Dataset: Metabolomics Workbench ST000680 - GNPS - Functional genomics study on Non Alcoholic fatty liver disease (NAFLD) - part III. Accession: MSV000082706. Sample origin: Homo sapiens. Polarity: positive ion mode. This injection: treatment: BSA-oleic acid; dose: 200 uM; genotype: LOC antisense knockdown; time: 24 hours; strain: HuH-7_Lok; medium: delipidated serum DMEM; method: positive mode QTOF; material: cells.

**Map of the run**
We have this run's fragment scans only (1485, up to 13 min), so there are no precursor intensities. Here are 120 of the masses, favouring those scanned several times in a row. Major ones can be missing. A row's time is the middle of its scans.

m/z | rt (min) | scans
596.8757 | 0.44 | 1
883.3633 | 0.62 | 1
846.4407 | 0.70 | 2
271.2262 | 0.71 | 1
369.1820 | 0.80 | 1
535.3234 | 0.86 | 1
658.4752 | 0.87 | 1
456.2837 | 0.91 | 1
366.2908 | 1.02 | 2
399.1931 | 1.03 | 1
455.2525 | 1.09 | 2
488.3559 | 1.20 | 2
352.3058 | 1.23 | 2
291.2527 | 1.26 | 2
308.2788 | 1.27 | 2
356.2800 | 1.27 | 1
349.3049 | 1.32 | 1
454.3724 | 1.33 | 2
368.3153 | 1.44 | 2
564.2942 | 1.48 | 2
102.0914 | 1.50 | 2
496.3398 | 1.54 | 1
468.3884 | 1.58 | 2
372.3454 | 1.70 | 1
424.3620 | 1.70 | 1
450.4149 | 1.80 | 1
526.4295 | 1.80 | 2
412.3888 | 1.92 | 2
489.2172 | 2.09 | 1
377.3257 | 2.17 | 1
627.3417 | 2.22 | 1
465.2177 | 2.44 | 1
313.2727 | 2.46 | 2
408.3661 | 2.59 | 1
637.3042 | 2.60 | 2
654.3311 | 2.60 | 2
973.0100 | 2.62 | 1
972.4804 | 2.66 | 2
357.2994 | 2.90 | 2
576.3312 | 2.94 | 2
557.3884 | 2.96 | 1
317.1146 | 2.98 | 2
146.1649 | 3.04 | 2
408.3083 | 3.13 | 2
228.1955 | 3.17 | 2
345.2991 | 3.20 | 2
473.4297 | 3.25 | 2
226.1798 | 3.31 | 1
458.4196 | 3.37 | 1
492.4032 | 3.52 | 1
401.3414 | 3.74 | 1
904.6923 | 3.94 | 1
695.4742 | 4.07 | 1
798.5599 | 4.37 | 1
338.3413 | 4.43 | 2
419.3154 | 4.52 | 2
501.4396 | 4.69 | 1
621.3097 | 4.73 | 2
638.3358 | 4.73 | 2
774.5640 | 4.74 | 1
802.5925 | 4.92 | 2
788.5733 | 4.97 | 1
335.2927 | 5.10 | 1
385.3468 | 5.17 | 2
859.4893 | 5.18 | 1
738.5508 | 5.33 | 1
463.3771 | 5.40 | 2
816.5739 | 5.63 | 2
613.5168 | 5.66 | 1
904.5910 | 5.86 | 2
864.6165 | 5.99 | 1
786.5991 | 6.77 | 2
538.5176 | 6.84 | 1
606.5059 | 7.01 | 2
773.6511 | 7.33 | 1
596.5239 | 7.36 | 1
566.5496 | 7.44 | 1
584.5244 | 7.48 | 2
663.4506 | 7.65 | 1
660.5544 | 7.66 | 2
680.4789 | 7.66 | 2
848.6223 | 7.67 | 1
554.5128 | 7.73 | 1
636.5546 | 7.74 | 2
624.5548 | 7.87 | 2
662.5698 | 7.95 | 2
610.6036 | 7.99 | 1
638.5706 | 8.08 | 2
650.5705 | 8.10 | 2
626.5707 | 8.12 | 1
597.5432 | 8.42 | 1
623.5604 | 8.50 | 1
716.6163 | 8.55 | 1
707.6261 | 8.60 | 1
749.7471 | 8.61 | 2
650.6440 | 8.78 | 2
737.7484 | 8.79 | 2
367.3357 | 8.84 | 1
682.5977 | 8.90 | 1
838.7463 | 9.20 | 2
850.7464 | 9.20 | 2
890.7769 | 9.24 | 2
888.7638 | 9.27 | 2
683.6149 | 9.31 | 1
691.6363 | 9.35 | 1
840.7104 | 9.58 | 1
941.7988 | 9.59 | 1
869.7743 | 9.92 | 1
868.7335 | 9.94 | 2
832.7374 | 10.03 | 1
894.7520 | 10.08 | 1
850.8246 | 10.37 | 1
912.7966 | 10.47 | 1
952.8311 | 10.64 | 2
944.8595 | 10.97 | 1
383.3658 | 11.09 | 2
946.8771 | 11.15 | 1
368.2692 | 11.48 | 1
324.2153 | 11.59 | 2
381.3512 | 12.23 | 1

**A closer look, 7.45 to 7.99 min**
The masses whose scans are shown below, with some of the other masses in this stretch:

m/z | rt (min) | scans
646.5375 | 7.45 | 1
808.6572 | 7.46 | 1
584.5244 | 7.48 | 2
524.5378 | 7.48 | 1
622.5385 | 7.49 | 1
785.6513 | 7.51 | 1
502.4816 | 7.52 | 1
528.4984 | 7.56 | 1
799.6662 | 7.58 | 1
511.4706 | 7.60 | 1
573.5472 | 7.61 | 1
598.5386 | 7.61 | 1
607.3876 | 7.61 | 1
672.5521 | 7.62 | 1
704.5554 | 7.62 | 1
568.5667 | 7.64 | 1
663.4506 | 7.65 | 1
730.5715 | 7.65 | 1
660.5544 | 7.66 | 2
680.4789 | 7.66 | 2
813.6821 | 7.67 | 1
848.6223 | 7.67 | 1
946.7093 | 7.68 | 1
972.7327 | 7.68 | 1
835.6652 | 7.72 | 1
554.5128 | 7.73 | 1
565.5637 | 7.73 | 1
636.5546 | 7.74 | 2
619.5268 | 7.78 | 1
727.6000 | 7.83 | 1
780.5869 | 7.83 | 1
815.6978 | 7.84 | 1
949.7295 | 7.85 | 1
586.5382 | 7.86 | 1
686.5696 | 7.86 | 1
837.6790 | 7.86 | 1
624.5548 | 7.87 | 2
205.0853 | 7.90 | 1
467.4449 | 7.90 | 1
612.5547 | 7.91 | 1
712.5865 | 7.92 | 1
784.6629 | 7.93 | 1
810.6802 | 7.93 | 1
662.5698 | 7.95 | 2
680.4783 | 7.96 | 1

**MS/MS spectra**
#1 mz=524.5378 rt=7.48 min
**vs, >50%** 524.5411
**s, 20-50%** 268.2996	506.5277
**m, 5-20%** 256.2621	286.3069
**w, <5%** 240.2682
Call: Likely formula C34H69NO2 ([M+H]+, ion C34H70NO2+).
Peak assignments: 256.2621: C16H34NO+; 268.2996: C18H38N+; 506.5277: C34H68NO+ (H2O lost); 524.5411: precursor

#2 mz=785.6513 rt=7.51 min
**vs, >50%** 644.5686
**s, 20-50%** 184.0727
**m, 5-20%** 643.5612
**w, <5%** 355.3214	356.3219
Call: The ion is C45H90N2O6P+.

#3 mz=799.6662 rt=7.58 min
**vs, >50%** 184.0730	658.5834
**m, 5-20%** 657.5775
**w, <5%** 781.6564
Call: Lipid: SM 41:2;O2 (C46H91N2O6P, [M+H]+). Sum composition; the individual chains are not resolved.
Peak assignments: 184.0730: C5H15NO4P+

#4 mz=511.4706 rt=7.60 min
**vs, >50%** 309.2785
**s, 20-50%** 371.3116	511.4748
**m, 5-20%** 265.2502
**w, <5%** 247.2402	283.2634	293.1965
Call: The ion is C32H63O4+. This ion alone may not settle the call.
Peak assignments: 283.2634: C18H35O2+; 309.2785: C20H37O2+; 511.4748: precursor

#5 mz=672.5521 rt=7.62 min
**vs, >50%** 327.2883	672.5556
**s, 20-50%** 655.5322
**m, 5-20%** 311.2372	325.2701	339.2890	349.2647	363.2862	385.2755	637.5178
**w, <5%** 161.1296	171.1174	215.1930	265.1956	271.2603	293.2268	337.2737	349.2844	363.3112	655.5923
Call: [M+NH4]+ of DG 17:0_22:6, C42H70O5 (rule-based lipid annotation). Chain lengths come from the fragments; sn-positions and double-bond positions are open.
Peak assignments: 311.2372: C22H31O+; 327.2883: C20H39O3+; 337.2737: C21H37O3+; 339.2890: C21H39O3+; 385.2755: C25H37O3+; 637.5178: C42H69O4+ (H2O + NH3 lost); 655.5322: C42H71O5+ (NH3 lost); 672.5556: precursor

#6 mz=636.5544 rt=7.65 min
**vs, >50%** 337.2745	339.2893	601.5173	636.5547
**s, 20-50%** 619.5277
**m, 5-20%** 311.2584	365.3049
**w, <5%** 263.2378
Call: Level 3: DG 18:1_18:2 | C39H70O5 | [M+NH4]+.
Peak assignments: 311.2584: C19H35O3+; 337.2745: C21H37O3+; 339.2893: C21H39O3+; 365.3049: C23H41O3+; 601.5173: C39H69O4+ (H2O + NH3 lost); 619.5277: C39H71O5+ (NH3 lost); 636.5547: precursor

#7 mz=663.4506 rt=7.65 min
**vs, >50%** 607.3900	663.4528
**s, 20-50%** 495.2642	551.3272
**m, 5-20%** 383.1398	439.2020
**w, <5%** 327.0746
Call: Tris(2,4-di-tert-butylphenyl)phosphate, C42H63O4P, [M+H]+, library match (level 2). SMILES CC(C)(C)c1ccc(OP(=O)(Oc2ccc(C(C)(C)C)cc2C(C)(C)C)Oc2ccc(C(C)(C)C)cc2C(C)(C)C)c(C(C)(C)C)c1.
Peak assignments: 383.1398: C22H24O4P+; 439.2020: C26H32O4P+; 495.2642: C30H40O4P+; 551.3272: C34H48O4P+; 607.3900: C38H56O4P+ (C4H8 lost); 663.4528: precursor

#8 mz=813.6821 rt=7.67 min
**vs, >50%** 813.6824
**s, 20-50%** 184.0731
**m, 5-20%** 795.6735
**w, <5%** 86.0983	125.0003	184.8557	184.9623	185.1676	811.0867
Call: Lipid: SM 42:2;O2 (C47H93N2O6P, [M+H]+).
Peak assignments: 125.0003: C2H6O4P+; 184.0731: C5H15NO4P+; 795.6735: C47H92N2O5P+ (H2O lost); 813.6824: precursor

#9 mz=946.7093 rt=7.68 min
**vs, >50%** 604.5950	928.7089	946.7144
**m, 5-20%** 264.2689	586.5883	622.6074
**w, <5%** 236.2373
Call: The ion is C52H100NO13+.

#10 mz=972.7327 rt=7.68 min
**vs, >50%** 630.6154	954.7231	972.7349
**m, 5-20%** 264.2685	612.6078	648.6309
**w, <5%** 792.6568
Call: C54H101NO13, seen as [M+H]+: Hex2Cer 18:1;O2/24:1. Double-bond positions are not determined.
Peak assignments: 264.2685: C18H34N+; 612.6078: C42H78NO+; 630.6154: C42H80NO2+; 648.6309: C42H82NO3+; 792.6568: C44H90NO10+; 954.7231: C54H100NO12+ (H2O lost); 972.7349: precursor

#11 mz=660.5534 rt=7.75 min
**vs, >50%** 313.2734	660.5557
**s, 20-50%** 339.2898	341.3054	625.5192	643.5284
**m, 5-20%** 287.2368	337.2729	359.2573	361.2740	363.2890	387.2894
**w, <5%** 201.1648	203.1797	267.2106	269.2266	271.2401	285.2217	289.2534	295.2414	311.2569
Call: DG 38:5, C41H70O5, [M+NH4]+; diacylglycerol by its class-specific fragments.
Peak assignments: 267.2106: C20H27+; 269.2266: C20H29+; 285.2217: C20H29O+; 287.2368: C20H31O+; 295.2414: C22H31+; 311.2569: C19H35O3+; 313.2734: C19H37O3+; 337.2729: C21H37O3+; 339.2898: C21H39O3+; 341.3054: C21H41O3+; 359.2573: C23H35O3+; 361.2740: C23H37O3+; 363.2890: C23H39O3+; 387.2894: C25H39O3+; 625.5192: C41H69O4+ (H2O + NH3 lost); 643.5284: C41H71O5+ (NH3 lost); 660.5557: precursor

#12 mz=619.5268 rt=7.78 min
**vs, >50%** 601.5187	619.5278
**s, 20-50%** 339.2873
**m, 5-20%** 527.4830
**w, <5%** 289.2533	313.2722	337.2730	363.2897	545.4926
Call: Appears at about the same time as scan 6, and together they fit one molecule, C39H70O5, as [M+NH4]+ there and [M+H]+ here. So this ion is probably C39H71O5+.
Peak assignments: 313.2722: C19H37O3+; 337.2730: C21H37O3+; 339.2873: C21H39O3+; 527.4830: C36H63O2+ (C3H8O3 lost); 545.4926: C36H65O3+ (C3H6O2 lost); 601.5187: C39H69O4+ (H2O lost); 619.5278: precursor

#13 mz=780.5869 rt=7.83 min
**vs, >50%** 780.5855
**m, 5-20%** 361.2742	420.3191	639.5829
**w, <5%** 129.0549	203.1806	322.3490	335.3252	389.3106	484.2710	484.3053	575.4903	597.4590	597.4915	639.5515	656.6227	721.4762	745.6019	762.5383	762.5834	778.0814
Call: Likely formula C45H82NO7P ([M+H]+, ion C45H83NO7P+). Class: Glycerophospholipids.
Peak assignments: 361.2742: C23H37O3+; 639.5829: C40H80O3P+; 762.5834: C45H81NO6P+ (H2O lost); 780.5855: precursor

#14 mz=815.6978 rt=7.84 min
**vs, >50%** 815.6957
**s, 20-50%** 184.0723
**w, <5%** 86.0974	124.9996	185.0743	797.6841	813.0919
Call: SM 42:1;O2, C47H95N2O6P, [M+H]+; sphingomyelin by its class-specific fragments. Only the total of carbons and double bonds is known.
Peak assignments: 124.9996: C2H6O4P+; 184.0723: C5H15NO4P+; 815.6957: precursor

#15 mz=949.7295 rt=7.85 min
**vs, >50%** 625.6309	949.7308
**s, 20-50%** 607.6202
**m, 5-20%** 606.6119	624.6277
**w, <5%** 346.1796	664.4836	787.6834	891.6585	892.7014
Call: Best ion formula, uncertain: C52H102NO13+. The selected precursor is its M+1 isotope peak.

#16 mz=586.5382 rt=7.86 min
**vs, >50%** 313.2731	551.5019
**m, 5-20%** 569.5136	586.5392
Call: Level 3: DG 16:0_16:0 | C35H68O5 | [M+NH4]+. The spectrum gives chain length, not branching or attachment site.
Peak assignments: 313.2731: C19H37O3+; 551.5019: C35H67O4+ (H2O + NH3 lost); 569.5136: C35H69O5+ (NH3 lost); 586.5392: precursor

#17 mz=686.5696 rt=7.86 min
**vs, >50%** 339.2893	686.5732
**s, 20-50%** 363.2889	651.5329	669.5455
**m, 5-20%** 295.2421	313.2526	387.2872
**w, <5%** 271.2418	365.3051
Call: diacylglycerol; DG 40:6; C43H72O5; [M+NH4]+. Only the total of carbons and double bonds is known.
Peak assignments: 271.2418: C20H31+; 295.2421: C22H31+; 313.2526: C22H33O+; 339.2893: C21H39O3+; 363.2889: C23H39O3+; 387.2872: C25H39O3+; 651.5329: C43H71O4+ (H2O + NH3 lost); 669.5455: C43H73O5+ (NH3 lost); 686.5732: precursor

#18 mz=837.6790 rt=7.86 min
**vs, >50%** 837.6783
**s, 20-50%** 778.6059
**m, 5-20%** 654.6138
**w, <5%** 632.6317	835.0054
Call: Comes out with scan 14, and together they fit one molecule, C47H95N2O6P, as [M+H]+ there and [M+Na]+ here. [M+Na]+ of SM 42:1;O2, C47H95N2O6P.
Peak assignments: 654.6138: C42H81NNaO2+; 778.6059: C44H86NNaO6P+ (C3H9N lost); 837.6783: precursor

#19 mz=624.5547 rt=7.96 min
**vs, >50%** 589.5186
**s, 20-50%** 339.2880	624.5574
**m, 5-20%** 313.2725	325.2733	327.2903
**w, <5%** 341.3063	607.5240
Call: Lipid: DG 35:2 (C38H70O5, [M+NH4]+).
Peak assignments: 313.2725: C19H37O3+; 325.2733: C20H37O3+; 327.2903: C20H39O3+; 339.2880: C21H39O3+; 589.5186: C38H69O4+ (H2O + NH3 lost); 624.5574: precursor

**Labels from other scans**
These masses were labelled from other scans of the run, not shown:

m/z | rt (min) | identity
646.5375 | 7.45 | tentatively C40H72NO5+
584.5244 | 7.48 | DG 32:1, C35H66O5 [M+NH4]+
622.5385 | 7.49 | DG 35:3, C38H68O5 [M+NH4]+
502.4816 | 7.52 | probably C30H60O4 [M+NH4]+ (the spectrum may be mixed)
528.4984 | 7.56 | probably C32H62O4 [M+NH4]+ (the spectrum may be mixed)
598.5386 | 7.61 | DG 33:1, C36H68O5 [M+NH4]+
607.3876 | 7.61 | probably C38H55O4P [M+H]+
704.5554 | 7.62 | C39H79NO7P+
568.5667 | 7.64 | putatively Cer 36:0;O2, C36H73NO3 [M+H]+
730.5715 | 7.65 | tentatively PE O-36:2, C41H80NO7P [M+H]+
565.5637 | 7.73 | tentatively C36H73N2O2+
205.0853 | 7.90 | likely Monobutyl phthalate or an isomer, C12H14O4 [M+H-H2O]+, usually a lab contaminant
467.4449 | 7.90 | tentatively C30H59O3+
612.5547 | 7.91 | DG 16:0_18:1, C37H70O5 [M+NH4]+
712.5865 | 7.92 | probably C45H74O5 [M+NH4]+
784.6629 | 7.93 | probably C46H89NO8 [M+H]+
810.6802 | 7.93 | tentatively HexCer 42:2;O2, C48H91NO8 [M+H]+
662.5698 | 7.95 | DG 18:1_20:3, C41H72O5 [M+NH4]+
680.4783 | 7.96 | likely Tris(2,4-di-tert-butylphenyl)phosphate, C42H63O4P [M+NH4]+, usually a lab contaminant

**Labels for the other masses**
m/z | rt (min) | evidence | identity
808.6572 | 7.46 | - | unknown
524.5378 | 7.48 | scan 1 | probably C34H69NO2 [M+H]+
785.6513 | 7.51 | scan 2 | probably C45H90N2O6P+
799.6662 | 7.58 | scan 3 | SM 41:2;O2, C46H91N2O6P [M+H]+
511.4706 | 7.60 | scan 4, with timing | probably [M+H]+ of the molecule that gives 528.4984 (C32H62O4)
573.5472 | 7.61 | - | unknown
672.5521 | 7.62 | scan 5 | DG 17:0_22:6, C42H70O5 [M+NH4]+
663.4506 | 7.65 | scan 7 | putatively Tris(2,4-di-tert-butylphenyl)phosphate, C42H63O4P [M+H]+, usually a lab contaminant
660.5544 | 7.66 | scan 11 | DG 38:5, C41H70O5 [M+NH4]+
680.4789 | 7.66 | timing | probably [M+NH4]+ of the molecule that gives 663.4506 (putatively Tris(2,4-di-tert-butylphenyl)phosphate), usually a lab contaminant
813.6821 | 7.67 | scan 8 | SM 42:2;O2, C47H93N2O6P [M+H]+
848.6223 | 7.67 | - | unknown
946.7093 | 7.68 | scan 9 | probably C52H100NO13+
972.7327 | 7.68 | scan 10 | putatively Hex2Cer 18:1;O2/24:1, C54H101NO13 [M+H]+
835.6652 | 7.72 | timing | probably [M+Na]+ of the molecule that gives 813.6821 (SM 42:2;O2)
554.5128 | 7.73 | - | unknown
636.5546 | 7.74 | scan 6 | DG 18:1_18:2, C39H70O5 [M+NH4]+
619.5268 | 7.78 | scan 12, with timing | probably [M+H]+ of the molecule that gives 636.5546 (DG 18:1_18:2)
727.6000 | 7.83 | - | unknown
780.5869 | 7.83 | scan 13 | probably C45H82NO7P [M+H]+
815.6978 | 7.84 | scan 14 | SM 42:1;O2, C47H95N2O6P [M+H]+
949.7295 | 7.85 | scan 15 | perhaps an isotope peak of C52H102NO13+
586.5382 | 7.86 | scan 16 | DG 16:0_16:0, C35H68O5 [M+NH4]+
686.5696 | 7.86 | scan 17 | DG 40:6, C43H72O5 [M+NH4]+
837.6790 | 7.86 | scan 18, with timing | probably [M+Na]+ of the molecule that gives 815.6978 (SM 42:1;O2)
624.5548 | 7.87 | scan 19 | DG 35:2, C38H70O5 [M+NH4]+

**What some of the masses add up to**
- At 7.56 min, 2 masses probably come from one molecule, C32H62O4: 528.4984 [M+NH4]+ and 511.4706 [M+H]+.
- At 7.65 min, 2 masses probably come from one molecule, putatively Tris(2,4-di-tert-butylphenyl)phosphate (C42H63O4P), usually a lab contaminant: 663.4506 [M+H]+ and 680.4789 [M+NH4]+.
- At 7.67 min, 2 masses probably come from one molecule, SM 42:2;O2 (C47H93N2O6P): 813.6821 [M+H]+ and 835.6652 [M+Na]+.
- At 7.74 min, 2 masses probably come from one molecule, DG 18:1_18:2 (C39H70O5): 636.5546 [M+NH4]+ and 619.5268 [M+H]+.
- At 7.84 min, 2 masses probably come from one molecule, SM 42:1;O2 (C47H95N2O6P): 815.6978 [M+H]+ and 837.6790 [M+Na]+.